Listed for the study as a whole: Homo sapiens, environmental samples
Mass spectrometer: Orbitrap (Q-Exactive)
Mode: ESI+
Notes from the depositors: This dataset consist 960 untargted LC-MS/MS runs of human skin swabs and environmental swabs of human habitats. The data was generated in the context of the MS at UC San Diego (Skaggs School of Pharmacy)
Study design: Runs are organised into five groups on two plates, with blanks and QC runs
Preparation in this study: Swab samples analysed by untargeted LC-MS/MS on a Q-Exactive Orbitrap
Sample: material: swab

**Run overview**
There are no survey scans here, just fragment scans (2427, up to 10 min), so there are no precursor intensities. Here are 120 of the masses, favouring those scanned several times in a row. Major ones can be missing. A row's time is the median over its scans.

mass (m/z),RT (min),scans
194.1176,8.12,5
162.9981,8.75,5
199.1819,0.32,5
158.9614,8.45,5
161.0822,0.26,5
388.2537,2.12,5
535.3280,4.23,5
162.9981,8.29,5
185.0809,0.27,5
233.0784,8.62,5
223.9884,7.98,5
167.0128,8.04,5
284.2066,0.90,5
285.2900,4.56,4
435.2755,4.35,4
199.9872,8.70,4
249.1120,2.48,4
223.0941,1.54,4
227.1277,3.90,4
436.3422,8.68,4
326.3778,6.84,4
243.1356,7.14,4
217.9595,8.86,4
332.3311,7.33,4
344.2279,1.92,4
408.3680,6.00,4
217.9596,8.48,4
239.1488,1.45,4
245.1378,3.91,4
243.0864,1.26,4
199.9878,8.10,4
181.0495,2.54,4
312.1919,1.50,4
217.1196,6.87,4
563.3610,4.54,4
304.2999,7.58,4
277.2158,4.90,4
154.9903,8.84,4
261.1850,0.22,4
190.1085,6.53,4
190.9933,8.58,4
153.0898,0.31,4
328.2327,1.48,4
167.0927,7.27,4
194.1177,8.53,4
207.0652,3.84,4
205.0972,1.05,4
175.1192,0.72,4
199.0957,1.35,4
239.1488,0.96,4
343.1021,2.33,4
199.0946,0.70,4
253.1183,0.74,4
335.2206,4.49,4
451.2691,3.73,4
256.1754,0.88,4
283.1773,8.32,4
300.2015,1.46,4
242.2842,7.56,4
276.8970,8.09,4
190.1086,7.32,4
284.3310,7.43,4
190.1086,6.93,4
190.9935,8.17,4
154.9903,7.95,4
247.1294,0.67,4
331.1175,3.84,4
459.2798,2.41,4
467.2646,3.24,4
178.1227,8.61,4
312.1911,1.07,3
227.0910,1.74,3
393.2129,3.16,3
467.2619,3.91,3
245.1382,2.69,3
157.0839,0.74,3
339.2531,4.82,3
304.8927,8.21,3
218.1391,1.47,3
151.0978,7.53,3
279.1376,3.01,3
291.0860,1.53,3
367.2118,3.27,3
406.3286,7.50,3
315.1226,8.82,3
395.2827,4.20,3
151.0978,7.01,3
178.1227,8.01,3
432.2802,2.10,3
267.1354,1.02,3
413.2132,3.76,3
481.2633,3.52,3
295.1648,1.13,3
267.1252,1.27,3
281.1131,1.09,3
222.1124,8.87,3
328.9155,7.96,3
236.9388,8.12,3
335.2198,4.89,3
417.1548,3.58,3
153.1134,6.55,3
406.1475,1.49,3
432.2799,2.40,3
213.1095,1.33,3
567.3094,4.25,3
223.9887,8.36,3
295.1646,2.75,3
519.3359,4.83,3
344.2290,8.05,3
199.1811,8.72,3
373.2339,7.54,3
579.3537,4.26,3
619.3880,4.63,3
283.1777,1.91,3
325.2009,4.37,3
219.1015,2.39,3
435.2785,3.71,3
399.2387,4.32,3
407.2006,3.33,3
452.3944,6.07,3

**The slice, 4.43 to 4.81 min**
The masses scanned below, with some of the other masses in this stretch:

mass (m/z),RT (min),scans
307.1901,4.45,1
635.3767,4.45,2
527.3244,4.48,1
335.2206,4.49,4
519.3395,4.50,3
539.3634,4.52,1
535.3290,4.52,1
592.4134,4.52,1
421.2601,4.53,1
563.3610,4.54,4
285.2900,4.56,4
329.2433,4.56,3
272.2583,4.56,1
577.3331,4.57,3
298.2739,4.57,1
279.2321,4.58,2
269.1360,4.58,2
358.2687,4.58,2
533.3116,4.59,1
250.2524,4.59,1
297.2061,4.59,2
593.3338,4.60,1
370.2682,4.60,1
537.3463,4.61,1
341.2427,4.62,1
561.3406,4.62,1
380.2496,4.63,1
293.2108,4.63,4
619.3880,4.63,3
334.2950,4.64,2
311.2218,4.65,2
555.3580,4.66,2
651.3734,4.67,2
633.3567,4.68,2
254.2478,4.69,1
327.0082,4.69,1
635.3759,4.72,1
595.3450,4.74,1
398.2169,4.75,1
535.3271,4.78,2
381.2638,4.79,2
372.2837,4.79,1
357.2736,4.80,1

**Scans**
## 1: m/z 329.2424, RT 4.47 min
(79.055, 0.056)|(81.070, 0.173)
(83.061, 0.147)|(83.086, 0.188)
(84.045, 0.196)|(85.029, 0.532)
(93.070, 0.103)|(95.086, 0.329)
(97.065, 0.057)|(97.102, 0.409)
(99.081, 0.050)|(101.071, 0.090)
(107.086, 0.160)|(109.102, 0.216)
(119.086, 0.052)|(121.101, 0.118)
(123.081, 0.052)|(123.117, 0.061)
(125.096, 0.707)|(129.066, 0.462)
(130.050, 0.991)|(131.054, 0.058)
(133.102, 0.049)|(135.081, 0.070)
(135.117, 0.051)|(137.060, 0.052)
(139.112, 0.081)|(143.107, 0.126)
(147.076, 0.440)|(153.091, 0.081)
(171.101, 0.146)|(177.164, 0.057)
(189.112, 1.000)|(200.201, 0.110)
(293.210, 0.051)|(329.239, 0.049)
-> [M+H]+ of C17H32N2O4; probably 5-amino-2-(dodecanoylamino)-5-oxopentanoic acid, CCCCCCCCCCCC(=O)NC(CCC(N)=O)C(=O)O or a near isomer. (p = 0.79). Likely class: Carboxylic acids and derivatives.
Annotated peaks:
m/z 200.201 C12H26NO+
m/z 189.112 C9H17O4+
m/z 177.164 C13H21+
m/z 171.101 C9H15O3+
m/z 153.091 C9H13O2+
m/z 147.076 C5H11N2O3+
m/z 143.107 C8H15O2+
m/z 139.112 C9H15O+
m/z 137.060 C8H9O2+
m/z 135.117 C10H15+
m/z 135.081 C9H11O+
m/z 133.102 C10H13+
m/z 130.050 C5H8NO3+
m/z 129.066 C5H9N2O2+
m/z 125.096 C8H13O+
m/z 123.117 C9H15+
m/z 123.081 C8H11O+
m/z 121.101 C9H13+
m/z 119.086 C9H11+
m/z 109.102 C8H13+
m/z 107.086 C8H11+
m/z 101.071 C4H9N2O+
m/z 99.081 C6H11O+
m/z 97.102 C7H13+
m/z 97.065 C6H9O+
m/z 95.086 C7H11+
m/z 93.070 C7H9+
m/z 85.029 C4H5O2+
m/z 84.045 C4H6NO+
m/z 83.086 C6H11+
m/z 83.061 C4H7N2+
m/z 81.070 C6H9+
m/z 79.055 C6H7+

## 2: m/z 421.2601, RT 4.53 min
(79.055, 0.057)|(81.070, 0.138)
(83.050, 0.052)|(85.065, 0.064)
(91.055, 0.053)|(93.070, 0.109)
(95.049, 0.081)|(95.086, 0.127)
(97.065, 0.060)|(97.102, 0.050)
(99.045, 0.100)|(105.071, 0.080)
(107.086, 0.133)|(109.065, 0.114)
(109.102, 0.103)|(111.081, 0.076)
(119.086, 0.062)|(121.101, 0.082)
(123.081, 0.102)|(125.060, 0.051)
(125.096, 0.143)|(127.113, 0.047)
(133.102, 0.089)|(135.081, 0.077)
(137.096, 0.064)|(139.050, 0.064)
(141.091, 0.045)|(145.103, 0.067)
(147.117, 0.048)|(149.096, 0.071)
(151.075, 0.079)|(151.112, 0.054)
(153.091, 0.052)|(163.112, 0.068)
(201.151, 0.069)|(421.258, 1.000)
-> Ion formula probably C24H37O6+. A better scan would help confirm this. (p = 0.79).
Annotated peaks:
m/z 421.258 precursor
m/z 163.112 C11H15O+
m/z 153.091 C9H13O2+
m/z 151.112 C10H15O+
m/z 151.075 C9H11O2+
m/z 149.096 C10H13O+
m/z 147.117 C11H15+
m/z 141.091 C8H13O2+
m/z 137.096 C9H13O+
m/z 135.081 C9H11O+
m/z 133.102 C10H13+
m/z 125.096 C8H13O+
m/z 125.060 C7H9O2+
m/z 123.081 C8H11O+
m/z 121.101 C9H13+
m/z 119.086 C9H11+
m/z 111.081 C7H11O+
m/z 109.102 C8H13+
m/z 109.065 C7H9O+
m/z 107.086 C8H11+
m/z 99.045 C5H7O2+
m/z 97.102 C7H13+
m/z 97.065 C6H9O+
m/z 95.086 C7H11+
m/z 95.049 C6H7O+
m/z 93.070 C7H9+
m/z 91.055 C7H7+
m/z 85.065 C5H9O+
m/z 83.050 C5H7O+
m/z 81.070 C6H9+
m/z 79.055 C6H7+

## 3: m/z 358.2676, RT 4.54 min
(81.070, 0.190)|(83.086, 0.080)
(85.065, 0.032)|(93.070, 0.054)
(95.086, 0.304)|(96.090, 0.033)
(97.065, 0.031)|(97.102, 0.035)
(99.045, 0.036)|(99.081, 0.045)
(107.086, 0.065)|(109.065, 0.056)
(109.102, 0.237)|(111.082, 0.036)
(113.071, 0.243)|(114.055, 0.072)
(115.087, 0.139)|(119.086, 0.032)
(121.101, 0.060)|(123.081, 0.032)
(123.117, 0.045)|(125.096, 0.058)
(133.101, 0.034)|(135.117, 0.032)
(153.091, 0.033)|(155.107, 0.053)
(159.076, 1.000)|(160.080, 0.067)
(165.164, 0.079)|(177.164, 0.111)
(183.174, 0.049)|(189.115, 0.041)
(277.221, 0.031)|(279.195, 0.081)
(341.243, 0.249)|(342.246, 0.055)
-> Formula C18H35N3O4, ion [M+H]+. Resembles Citrulline-C12:0 (N(CCCC(NC(=O)CCCCCCCCCCC)C(=O)O)C(N)=O) but not peak for peak; possibly an isomer. Chain isomers are possible.
Annotated peaks:
m/z 341.243 C18H33N2O4+ (NH3 lost)
m/z 183.174 C12H23O+
m/z 165.164 C12H21+
m/z 159.076 C6H11N2O3+
m/z 153.091 C9H13O2+
m/z 125.096 C8H13O+
m/z 123.117 C9H15+
m/z 121.101 C9H13+
m/z 115.087 C5H11N2O+
m/z 114.055 C5H8NO2+
m/z 113.071 C5H9N2O+
m/z 109.102 C8H13+
m/z 107.086 C8H11+
m/z 99.081 C6H11O+
m/z 97.102 C7H13+
m/z 95.086 C7H11+
m/z 93.070 C7H9+
m/z 83.086 C6H11+
m/z 81.070 C6H9+

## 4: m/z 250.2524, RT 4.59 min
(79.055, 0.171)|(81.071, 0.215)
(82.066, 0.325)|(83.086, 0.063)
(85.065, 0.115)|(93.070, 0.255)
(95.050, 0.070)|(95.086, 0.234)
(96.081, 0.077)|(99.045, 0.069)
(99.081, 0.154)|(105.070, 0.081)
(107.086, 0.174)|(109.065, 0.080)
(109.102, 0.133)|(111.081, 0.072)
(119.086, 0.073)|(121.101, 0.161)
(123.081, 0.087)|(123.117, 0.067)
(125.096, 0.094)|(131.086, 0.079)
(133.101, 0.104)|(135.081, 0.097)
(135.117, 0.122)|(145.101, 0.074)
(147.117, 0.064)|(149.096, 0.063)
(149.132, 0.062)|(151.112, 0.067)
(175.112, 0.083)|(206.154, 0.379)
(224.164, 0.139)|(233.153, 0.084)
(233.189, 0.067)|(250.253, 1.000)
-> Ion formula probably C17H32N+. The call may need more than this one scan.

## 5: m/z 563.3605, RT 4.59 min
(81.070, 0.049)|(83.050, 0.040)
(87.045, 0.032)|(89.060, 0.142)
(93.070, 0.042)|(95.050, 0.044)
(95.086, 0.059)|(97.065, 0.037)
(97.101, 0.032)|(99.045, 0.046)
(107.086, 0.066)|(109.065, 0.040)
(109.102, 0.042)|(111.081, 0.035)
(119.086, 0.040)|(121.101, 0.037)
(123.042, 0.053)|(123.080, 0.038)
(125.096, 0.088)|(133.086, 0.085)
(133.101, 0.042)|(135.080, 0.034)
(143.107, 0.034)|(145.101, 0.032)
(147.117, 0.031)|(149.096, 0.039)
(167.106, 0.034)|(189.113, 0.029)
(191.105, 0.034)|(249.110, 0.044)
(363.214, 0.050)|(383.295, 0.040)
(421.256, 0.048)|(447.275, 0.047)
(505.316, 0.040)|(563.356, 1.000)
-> Ion formula probably C32H51O8+. A better scan would help confirm this. (p = 0.77).
Annotated peaks:
m/z 563.356 precursor
m/z 505.316 C29H45O7+ (C3H6O lost)
m/z 447.275 C26H39O6+
m/z 383.295 C26H39O2+
m/z 189.113 C9H17O4+
m/z 167.106 C10H15O2+
m/z 149.096 C10H13O+
m/z 147.117 C11H15+
m/z 145.101 C11H13+
m/z 143.107 C8H15O2+
m/z 135.080 C9H11O+
m/z 133.101 C10H13+
m/z 125.096 C8H13O+
m/z 123.080 C8H11O+
m/z 121.101 C9H13+
m/z 119.086 C9H11+
m/z 111.081 C7H11O+
m/z 109.102 C8H13+
m/z 109.065 C7H9O+
m/z 107.086 C8H11+
m/z 99.045 C5H7O2+
m/z 97.101 C7H13+
m/z 97.065 C6H9O+
m/z 95.086 C7H11+
m/z 95.050 C6H7O+
m/z 93.070 C7H9+
m/z 87.045 C4H7O2+
m/z 83.050 C5H7O+
m/z 81.070 C6H9+

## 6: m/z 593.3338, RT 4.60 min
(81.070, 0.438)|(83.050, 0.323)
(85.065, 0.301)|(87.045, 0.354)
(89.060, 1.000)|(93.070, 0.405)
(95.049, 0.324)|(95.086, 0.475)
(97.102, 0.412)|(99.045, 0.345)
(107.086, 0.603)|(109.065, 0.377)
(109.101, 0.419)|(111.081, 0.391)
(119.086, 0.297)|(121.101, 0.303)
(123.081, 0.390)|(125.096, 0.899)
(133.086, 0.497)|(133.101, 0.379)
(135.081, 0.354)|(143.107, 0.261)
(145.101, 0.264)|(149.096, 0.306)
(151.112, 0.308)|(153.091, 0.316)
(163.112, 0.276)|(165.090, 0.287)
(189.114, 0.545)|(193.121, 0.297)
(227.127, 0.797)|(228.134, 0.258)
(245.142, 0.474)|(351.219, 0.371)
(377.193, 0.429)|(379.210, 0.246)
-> Ion formula probably C28H50NO12+. The selected precursor is its M+1 isotope peak. (p = 0.74)

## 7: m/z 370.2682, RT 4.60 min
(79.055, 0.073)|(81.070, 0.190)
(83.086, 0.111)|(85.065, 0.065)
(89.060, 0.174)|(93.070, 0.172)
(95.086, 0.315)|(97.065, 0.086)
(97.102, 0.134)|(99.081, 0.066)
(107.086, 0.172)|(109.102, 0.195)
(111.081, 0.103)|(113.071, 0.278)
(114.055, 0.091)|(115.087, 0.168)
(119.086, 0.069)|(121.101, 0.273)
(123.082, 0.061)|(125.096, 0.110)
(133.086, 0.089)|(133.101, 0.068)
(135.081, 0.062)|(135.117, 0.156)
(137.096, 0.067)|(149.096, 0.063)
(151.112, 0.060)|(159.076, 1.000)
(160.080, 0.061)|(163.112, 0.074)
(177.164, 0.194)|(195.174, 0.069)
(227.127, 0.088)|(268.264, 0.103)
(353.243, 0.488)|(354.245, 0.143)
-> The ion is C19H36N3O4+. (p = 0.97).
Annotated peaks:
m/z 353.243 C19H33N2O4+ (NH3 lost)
m/z 268.264 C17H34NO+
m/z 227.127 C12H19O4+
m/z 195.174 C13H23O+
m/z 177.164 C13H21+
m/z 163.112 C11H15O+
m/z 159.076 C6H11N2O3+
m/z 151.112 C10H15O+
m/z 149.096 C10H13O+
m/z 137.096 C9H13O+
m/z 135.117 C10H15+
m/z 135.081 C9H11O+
m/z 133.101 C10H13+
m/z 125.096 C8H13O+
m/z 121.101 C9H13+
m/z 119.086 C9H11+
m/z 115.087 C5H11N2O+
m/z 114.055 C5H8NO2+
m/z 113.071 C5H9N2O+
m/z 111.081 C7H11O+
m/z 109.102 C8H13+
m/z 107.086 C8H11+
m/z 99.081 C6H11O+
m/z 97.102 C7H13+
m/z 97.065 C6H9O+
m/z 95.086 C7H11+
m/z 93.070 C7H9+
m/z 85.065 C5H9O+
m/z 83.086 C6H11+
m/z 81.070 C6H9+
m/z 79.055 C6H7+

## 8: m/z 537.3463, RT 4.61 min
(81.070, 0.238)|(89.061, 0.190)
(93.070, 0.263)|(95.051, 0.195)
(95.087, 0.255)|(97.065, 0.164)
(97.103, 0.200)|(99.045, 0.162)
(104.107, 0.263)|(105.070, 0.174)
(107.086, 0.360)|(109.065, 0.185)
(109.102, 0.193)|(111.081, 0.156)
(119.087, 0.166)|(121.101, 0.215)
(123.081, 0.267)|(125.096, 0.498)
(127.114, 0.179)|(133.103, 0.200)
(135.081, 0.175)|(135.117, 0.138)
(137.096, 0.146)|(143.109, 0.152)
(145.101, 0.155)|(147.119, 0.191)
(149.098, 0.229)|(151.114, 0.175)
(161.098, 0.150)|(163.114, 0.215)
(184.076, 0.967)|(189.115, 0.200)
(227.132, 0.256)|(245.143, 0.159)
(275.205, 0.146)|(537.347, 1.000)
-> Fragments with one fitting formula: 145.101 C11H13+, 135.117 C10H15+, 121.101 C9H13+, 111.081 C7H11O+, 109.102 C8H13+, 109.065 C7H9O+, 107.086 C8H11+, 105.070 C8H9+, 104.107 C5H14NO+, 99.045 C5H7O2+, 97.065 C6H9O+, 93.070 C7H9+, 81.070 C6H9+. Commonly read as 104.107 (choline), though other structures fit. No formula scored well. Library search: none.

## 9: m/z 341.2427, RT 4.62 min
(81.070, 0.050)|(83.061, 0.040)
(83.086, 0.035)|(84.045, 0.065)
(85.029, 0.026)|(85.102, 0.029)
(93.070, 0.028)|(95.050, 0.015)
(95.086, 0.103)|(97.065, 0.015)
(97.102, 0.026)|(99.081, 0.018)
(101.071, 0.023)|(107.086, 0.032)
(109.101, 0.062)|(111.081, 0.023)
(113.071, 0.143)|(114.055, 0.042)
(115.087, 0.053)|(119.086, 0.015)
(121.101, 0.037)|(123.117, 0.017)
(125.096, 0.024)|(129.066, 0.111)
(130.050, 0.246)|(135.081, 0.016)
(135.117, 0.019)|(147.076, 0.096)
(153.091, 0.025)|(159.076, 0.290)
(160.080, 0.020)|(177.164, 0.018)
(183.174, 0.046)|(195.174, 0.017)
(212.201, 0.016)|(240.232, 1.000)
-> Comes out with scan 3, and the two masses fit one molecule, C18H35N3O4, as [M+H]+ there and [M+H-NH3]+ here. So this ion is probably C18H33N2O4+.
Annotated peaks:
m/z 240.232 C15H30NO+
m/z 212.201 C13H26NO+
m/z 195.174 C13H23O+
m/z 183.174 C12H23O+
m/z 177.164 C13H21+
m/z 159.076 C6H11N2O3+
m/z 147.076 C5H11N2O3+
m/z 135.117 C10H15+
m/z 130.050 C5H8NO3+
m/z 129.066 C5H9N2O2+
m/z 125.096 C8H13O+
m/z 123.117 C9H15+
m/z 121.101 C9H13+
m/z 119.086 C9H11+
m/z 115.087 C5H11N2O+
m/z 114.055 C5H8NO2+
m/z 113.071 C5H9N2O+
m/z 111.081 C7H11O+
m/z 109.101 C8H13+
m/z 107.086 C8H11+
m/z 101.071 C4H9N2O+
m/z 97.102 C7H13+
m/z 97.065 C6H9O+
m/z 95.086 C7H11+
m/z 93.070 C7H9+
m/z 85.102 C6H13+
m/z 85.029 C4H5O2+
m/z 84.045 C4H6NO+
m/z 83.086 C6H11+
m/z 83.061 C4H7N2+
m/z 81.070 C6H9+

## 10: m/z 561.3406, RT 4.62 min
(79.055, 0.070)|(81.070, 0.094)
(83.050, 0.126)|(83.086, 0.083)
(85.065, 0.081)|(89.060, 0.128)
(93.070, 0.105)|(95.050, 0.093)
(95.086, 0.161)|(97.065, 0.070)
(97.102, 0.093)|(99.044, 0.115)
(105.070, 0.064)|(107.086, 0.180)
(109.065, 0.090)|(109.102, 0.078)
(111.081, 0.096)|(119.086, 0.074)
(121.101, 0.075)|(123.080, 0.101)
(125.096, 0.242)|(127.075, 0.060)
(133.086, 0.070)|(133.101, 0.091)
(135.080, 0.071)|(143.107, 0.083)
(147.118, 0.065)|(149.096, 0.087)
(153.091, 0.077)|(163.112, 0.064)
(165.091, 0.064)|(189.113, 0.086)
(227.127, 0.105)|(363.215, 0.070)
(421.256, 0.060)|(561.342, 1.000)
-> Ion C30H50NaO8+, likely [M+Na]+ of C30H50O8; structure open. A better scan would help confirm this. (p = 0.73).
Annotated peaks:
m/z 561.342 precursor
m/z 421.256 C22H38NaO6+
m/z 363.215 C19H32NaO5+
m/z 189.113 C9H17O4+
m/z 165.091 C10H13O2+
m/z 163.112 C11H15O+
m/z 153.091 C9H13O2+
m/z 149.096 C10H13O+
m/z 147.118 C11H15+
m/z 143.107 C8H15O2+
m/z 135.080 C9H11O+
m/z 133.101 C10H13+
m/z 127.075 C7H11O2+
m/z 125.096 C8H13O+
m/z 123.080 C8H11O+
m/z 121.101 C9H13+
m/z 119.086 C9H11+
m/z 111.081 C7H11O+
m/z 109.102 C8H13+
m/z 109.065 C7H9O+
m/z 107.086 C8H11+
m/z 105.070 C8H9+
m/z 99.044 C5H7O2+
m/z 97.102 C7H13+
m/z 97.065 C6H9O+
m/z 95.086 C7H11+
m/z 95.050 C6H7O+
m/z 93.070 C7H9+
m/z 85.065 C5H9O+
m/z 83.086 C6H11+
m/z 83.050 C5H7O+
m/z 81.070 C6H9+
m/z 79.055 C6H7+

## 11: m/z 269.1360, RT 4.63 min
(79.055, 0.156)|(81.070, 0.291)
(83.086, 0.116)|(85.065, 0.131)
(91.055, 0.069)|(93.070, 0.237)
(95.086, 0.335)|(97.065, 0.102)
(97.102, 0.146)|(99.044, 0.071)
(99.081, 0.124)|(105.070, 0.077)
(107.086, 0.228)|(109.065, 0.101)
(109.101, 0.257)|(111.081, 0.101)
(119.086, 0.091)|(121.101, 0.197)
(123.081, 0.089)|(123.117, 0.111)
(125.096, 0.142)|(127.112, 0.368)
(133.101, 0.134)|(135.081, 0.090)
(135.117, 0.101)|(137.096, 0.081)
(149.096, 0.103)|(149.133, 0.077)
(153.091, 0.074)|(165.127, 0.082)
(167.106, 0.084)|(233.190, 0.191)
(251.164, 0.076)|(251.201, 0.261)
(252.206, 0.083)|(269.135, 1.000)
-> Ion formula probably C12H22NaO5+. (p = 0.56).
Annotated peaks:
m/z 269.135 precursor
m/z 167.106 C10H15O2+
m/z 165.127 C11H17O+
m/z 153.091 C9H13O2+
m/z 149.133 C11H17+
m/z 149.096 C10H13O+
m/z 137.096 C9H13O+
m/z 135.117 C10H15+
m/z 135.081 C9H11O+
m/z 133.101 C10H13+
m/z 127.112 C8H15O+
m/z 125.096 C8H13O+
m/z 123.117 C9H15+
m/z 123.081 C8H11O+
m/z 121.101 C9H13+
m/z 119.086 C9H11+
m/z 111.081 C7H11O+
m/z 109.101 C8H13+
m/z 109.065 C7H9O+
m/z 107.086 C8H11+
m/z 105.070 C8H9+
m/z 99.081 C6H11O+
m/z 99.044 C5H7O2+
m/z 97.102 C7H13+
m/z 97.065 C6H9O+
m/z 95.086 C7H11+
m/z 93.070 C7H9+
m/z 91.055 C7H7+
m/z 85.065 C5H9O+
m/z 83.086 C6H11+
m/z 81.070 C6H9+
m/z 79.055 C6H7+

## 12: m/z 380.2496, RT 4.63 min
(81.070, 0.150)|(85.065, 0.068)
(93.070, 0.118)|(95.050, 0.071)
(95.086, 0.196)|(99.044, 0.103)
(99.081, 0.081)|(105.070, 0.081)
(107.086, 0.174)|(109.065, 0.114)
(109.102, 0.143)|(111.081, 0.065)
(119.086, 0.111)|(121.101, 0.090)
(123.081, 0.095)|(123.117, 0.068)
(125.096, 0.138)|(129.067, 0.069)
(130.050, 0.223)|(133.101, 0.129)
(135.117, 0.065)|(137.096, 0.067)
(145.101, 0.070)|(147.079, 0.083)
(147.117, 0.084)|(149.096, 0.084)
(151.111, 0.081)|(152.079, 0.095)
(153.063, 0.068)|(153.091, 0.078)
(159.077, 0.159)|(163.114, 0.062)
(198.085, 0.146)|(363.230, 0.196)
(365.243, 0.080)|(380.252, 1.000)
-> Appears at about the same time as scan 3, and together they fit one molecule, C18H35N3O4, as [M+H]+ there and [M+Na]+ here. Without that clue: Fragments with one fitting formula: 159.077 C6H11N2O3+, 147.117 C11H15+, 145.101 C11H13+, 135.117 C10H15+, 133.101 C10H13+, 130.050 C5H8NO3+, 123.117 C9H15+, 121.101 C9H13+, 119.086 C9H11+, 109.102 C8H13+, 109.065 C7H9O+, 107.086 C8H11+, 105.070 C8H9+, 99.081 C6H11O+, 99.044 C5H7O2+, 95.086 C7H11+, 95.050 C6H7O+, 93.070 C7H9+, 85.065 C5H9O+, 81.070 C6H9+. No formula scored well. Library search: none.

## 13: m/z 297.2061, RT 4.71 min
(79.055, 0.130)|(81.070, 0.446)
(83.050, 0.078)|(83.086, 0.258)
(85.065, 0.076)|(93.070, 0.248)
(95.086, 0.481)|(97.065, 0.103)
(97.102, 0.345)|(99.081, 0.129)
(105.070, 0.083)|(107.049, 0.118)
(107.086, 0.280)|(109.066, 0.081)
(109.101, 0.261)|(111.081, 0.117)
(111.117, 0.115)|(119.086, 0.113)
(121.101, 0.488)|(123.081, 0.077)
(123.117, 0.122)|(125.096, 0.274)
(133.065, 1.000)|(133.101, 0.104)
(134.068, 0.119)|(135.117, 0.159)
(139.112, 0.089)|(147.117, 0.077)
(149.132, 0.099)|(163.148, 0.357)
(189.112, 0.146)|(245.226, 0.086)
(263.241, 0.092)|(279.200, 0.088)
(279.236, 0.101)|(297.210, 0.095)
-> The ion is C17H29O4+. (p = 0.97).
Annotated peaks:
m/z 297.210 precursor
m/z 189.112 C9H17O4+
m/z 163.148 C12H19+
m/z 149.132 C11H17+
m/z 147.117 C11H15+
m/z 139.112 C9H15O+
m/z 135.117 C10H15+
m/z 133.101 C10H13+
m/z 133.065 C9H9O+
m/z 125.096 C8H13O+
m/z 123.117 C9H15+
m/z 123.081 C8H11O+
m/z 121.101 C9H13+
m/z 119.086 C9H11+
m/z 111.117 C8H15+
m/z 111.081 C7H11O+
m/z 109.101 C8H13+
m/z 107.086 C8H11+
m/z 107.049 C7H7O+
m/z 105.070 C8H9+
m/z 99.081 C6H11O+
m/z 97.102 C7H13+
m/z 97.065 C6H9O+
m/z 95.086 C7H11+
m/z 93.070 C7H9+
m/z 85.065 C5H9O+
m/z 83.086 C6H11+
m/z 83.050 C5H7O+
m/z 81.070 C6H9+
m/z 79.055 C6H7+

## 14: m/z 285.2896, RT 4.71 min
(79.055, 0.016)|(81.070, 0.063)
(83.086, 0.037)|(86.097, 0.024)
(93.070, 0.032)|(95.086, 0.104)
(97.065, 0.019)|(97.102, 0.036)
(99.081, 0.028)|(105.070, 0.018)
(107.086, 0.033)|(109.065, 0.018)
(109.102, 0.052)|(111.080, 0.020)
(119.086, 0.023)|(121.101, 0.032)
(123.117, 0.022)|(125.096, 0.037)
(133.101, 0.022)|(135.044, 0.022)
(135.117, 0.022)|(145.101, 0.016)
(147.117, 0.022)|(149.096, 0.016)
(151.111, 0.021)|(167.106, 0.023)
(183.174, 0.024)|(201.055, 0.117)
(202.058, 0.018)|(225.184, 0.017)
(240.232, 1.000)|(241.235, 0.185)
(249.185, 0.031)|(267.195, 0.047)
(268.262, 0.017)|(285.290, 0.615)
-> [M+H]+ of C17H36N2O; probably N-[3-(Dimethylamino)propyl]dodecanamide, CCCCCCCCCCCC(=O)NCCCN(C)C or a near isomer. (p = 0.77).
Annotated peaks:
m/z 285.290 precursor
m/z 240.232 C15H30NO+ (C2H7N lost)
m/z 109.102 C8H13+
m/z 95.086 C7H11+
m/z 81.070 C6H9+

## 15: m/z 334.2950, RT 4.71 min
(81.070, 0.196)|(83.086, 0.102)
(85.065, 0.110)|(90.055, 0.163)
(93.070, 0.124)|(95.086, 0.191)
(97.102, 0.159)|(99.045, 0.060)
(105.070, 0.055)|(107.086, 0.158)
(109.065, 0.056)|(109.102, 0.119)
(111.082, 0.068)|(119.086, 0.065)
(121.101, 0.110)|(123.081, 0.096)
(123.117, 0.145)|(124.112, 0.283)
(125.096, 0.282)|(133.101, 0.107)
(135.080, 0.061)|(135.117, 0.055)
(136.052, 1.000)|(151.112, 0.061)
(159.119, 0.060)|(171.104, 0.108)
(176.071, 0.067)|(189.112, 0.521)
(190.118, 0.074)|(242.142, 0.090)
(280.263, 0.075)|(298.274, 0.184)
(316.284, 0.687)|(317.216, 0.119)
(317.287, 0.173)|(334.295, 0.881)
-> Ion C18H40NO4+, likely [M+H]+ of C18H39NO4; structure open. (p = 0.80).
Annotated peaks:
m/z 334.295 precursor
m/z 316.284 C18H38NO3+ (H2O lost)
m/z 298.274 C18H36NO2+ (2 H2O lost)
m/z 280.263 C18H34NO+ (3 H2O lost)
m/z 151.112 C10H15O+
m/z 135.117 C10H15+
m/z 135.080 C9H11O+
m/z 133.101 C10H13+
m/z 125.096 C8H13O+
m/z 124.112 C8H14N+
m/z 123.117 C9H15+
m/z 123.081 C8H11O+
m/z 121.101 C9H13+
m/z 119.086 C9H11+
m/z 109.102 C8H13+
m/z 109.065 C7H9O+
m/z 107.086 C8H11+
m/z 105.070 C8H9+
m/z 99.045 C5H7O2+
m/z 97.102 C7H13+
m/z 95.086 C7H11+
m/z 93.070 C7H9+
m/z 90.055 C3H8NO2+
m/z 85.065 C5H9O+
m/z 83.086 C6H11+
m/z 81.070 C6H9+

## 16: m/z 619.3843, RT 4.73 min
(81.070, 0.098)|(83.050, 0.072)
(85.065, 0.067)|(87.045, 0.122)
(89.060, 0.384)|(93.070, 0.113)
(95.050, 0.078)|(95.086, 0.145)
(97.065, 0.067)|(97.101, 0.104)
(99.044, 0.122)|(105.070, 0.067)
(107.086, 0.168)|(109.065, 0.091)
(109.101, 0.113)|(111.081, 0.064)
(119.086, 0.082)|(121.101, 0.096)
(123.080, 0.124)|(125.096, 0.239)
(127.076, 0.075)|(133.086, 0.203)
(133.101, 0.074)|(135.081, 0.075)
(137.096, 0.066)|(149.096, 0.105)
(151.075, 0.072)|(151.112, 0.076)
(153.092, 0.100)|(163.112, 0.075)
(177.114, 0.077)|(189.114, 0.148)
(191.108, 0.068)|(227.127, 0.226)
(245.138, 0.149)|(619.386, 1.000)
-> Tentative formulas, best first: C35H55O9+ 0.65. Under C35H55O9+: assigned ions: 245.138 C12H21O5+, 227.127 C12H19O4+, 191.108 C12H15O2+, 163.112 C11H15O+, 151.112 C10H15O+, 151.075 C9H11O2+, 149.096 C10H13O+, 137.096 C9H13O+, 135.081 C9H11O+, 133.101 C10H13+, 127.076 C7H11O2+, 125.096 C8H13O+, 123.080 C8H11O+, 121.101 C9H13+, 119.086 C9H11+, 111.081 C7H11O+, 109.101 C8H13+, 109.065 C7H9O+, 107.086 C8H11+, 105.070 C8H9+, 99.044 C5H7O2+, 97.101 C7H13+, 97.065 C6H9O+, 95.086 C7H11+, 95.050 C6H7O+, 93.070 C7H9+, 87.045 C4H7O2+, 85.065 C5H9O+, 83.050 C5H7O+, 81.070 C6H9+. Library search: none.

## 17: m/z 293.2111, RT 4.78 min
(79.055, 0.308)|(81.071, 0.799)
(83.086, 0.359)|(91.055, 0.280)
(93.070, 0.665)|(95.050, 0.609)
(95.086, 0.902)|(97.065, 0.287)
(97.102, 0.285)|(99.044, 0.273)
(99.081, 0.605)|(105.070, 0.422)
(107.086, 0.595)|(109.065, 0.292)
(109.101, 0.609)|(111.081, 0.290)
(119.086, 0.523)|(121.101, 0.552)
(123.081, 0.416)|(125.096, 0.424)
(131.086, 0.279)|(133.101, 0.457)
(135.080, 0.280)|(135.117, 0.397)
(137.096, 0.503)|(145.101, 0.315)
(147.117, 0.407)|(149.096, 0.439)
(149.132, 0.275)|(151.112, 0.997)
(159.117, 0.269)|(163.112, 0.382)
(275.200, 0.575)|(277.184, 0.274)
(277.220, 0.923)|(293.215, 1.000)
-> Mass differences fit H2O to 275.200. Fragments with one fitting formula: 159.117 C12H15+, 149.132 C11H17+, 147.117 C11H15+, 145.101 C11H13+, 135.117 C10H15+, 133.101 C10H13+, 131.086 C10H11+, 121.101 C9H13+, 119.086 C9H11+, 111.081 C7H11O+, 109.101 C8H13+, 109.065 C7H9O+, 107.086 C8H11+, 105.070 C8H9+, 99.081 C6H11O+, 99.044 C5H7O2+, 97.102 C7H13+, 97.065 C6H9O+, 95.086 C7H11+, 95.050 C6H7O+, 93.070 C7H9+, 91.055 C7H7+, 83.086 C6H11+, 81.071 C6H9+, 79.055 C6H7+. Commonly read as 91.055 (benzyl or tropylium), though other structures fit. No formula scored well. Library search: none.

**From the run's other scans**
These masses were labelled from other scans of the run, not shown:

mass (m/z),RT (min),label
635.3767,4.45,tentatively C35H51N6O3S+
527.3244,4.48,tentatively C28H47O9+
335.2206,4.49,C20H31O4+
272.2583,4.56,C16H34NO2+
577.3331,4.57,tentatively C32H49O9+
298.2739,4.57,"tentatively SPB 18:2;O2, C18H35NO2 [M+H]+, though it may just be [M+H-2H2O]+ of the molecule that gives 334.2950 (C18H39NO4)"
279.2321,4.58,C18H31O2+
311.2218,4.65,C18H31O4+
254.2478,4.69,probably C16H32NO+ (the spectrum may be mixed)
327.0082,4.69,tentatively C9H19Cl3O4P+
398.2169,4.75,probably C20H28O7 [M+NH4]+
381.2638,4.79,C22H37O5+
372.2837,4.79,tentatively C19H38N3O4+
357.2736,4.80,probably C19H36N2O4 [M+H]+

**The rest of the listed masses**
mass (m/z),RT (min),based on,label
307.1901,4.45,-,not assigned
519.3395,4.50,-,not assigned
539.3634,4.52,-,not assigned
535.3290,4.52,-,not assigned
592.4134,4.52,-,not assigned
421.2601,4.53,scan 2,tentatively C24H37O6+
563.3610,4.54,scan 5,tentatively C32H51O8+
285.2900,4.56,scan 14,"likely N-[3-(Dimethylamino)propyl]dodecanamide or an isomer, C17H36N2O [M+H]+, usually a lab contaminant"
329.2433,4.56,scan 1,"likely 5-amino-2-(dodecanoylamino)-5-oxopentanoic acid or an isomer, C17H32N2O4 [M+H]+"
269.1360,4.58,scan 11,tentatively C12H22NaO5+
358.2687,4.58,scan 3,"tentatively Citrulline-C12:0 or an isomer, C18H35N3O4 [M+H]+"
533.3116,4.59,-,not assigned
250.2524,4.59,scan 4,tentatively C17H32N+
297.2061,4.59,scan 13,C17H29O4+
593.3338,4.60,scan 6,perhaps an isotope peak of C28H50NO12+
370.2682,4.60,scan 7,C19H36N3O4+
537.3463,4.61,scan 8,not assigned
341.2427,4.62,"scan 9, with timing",probably [M+H-NH3]+ of the molecule that gives 358.2687 (tentatively Citrulline-C12:0 or an isomer)
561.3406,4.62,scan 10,probably C30H50O8 [M+Na]+
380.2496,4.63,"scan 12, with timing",probably [M+Na]+ of the molecule that gives 358.2687 (tentatively Citrulline-C12:0 or an isomer)
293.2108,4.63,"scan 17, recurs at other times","not assigned (perhaps background, or a peak's tail)"
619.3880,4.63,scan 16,not assigned
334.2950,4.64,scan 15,probably C18H39NO4 [M+H]+
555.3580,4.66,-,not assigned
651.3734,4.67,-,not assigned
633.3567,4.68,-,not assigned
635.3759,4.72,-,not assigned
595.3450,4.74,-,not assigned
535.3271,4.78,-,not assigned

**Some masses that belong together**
- At 4.58 min, 3 masses probably come from one molecule, tentatively Citrulline-C12:0 or an isomer (C18H35N3O4): 358.2687 [M+H]+, 380.2496 [M+Na]+ and 341.2427 [M+H-NH3]+.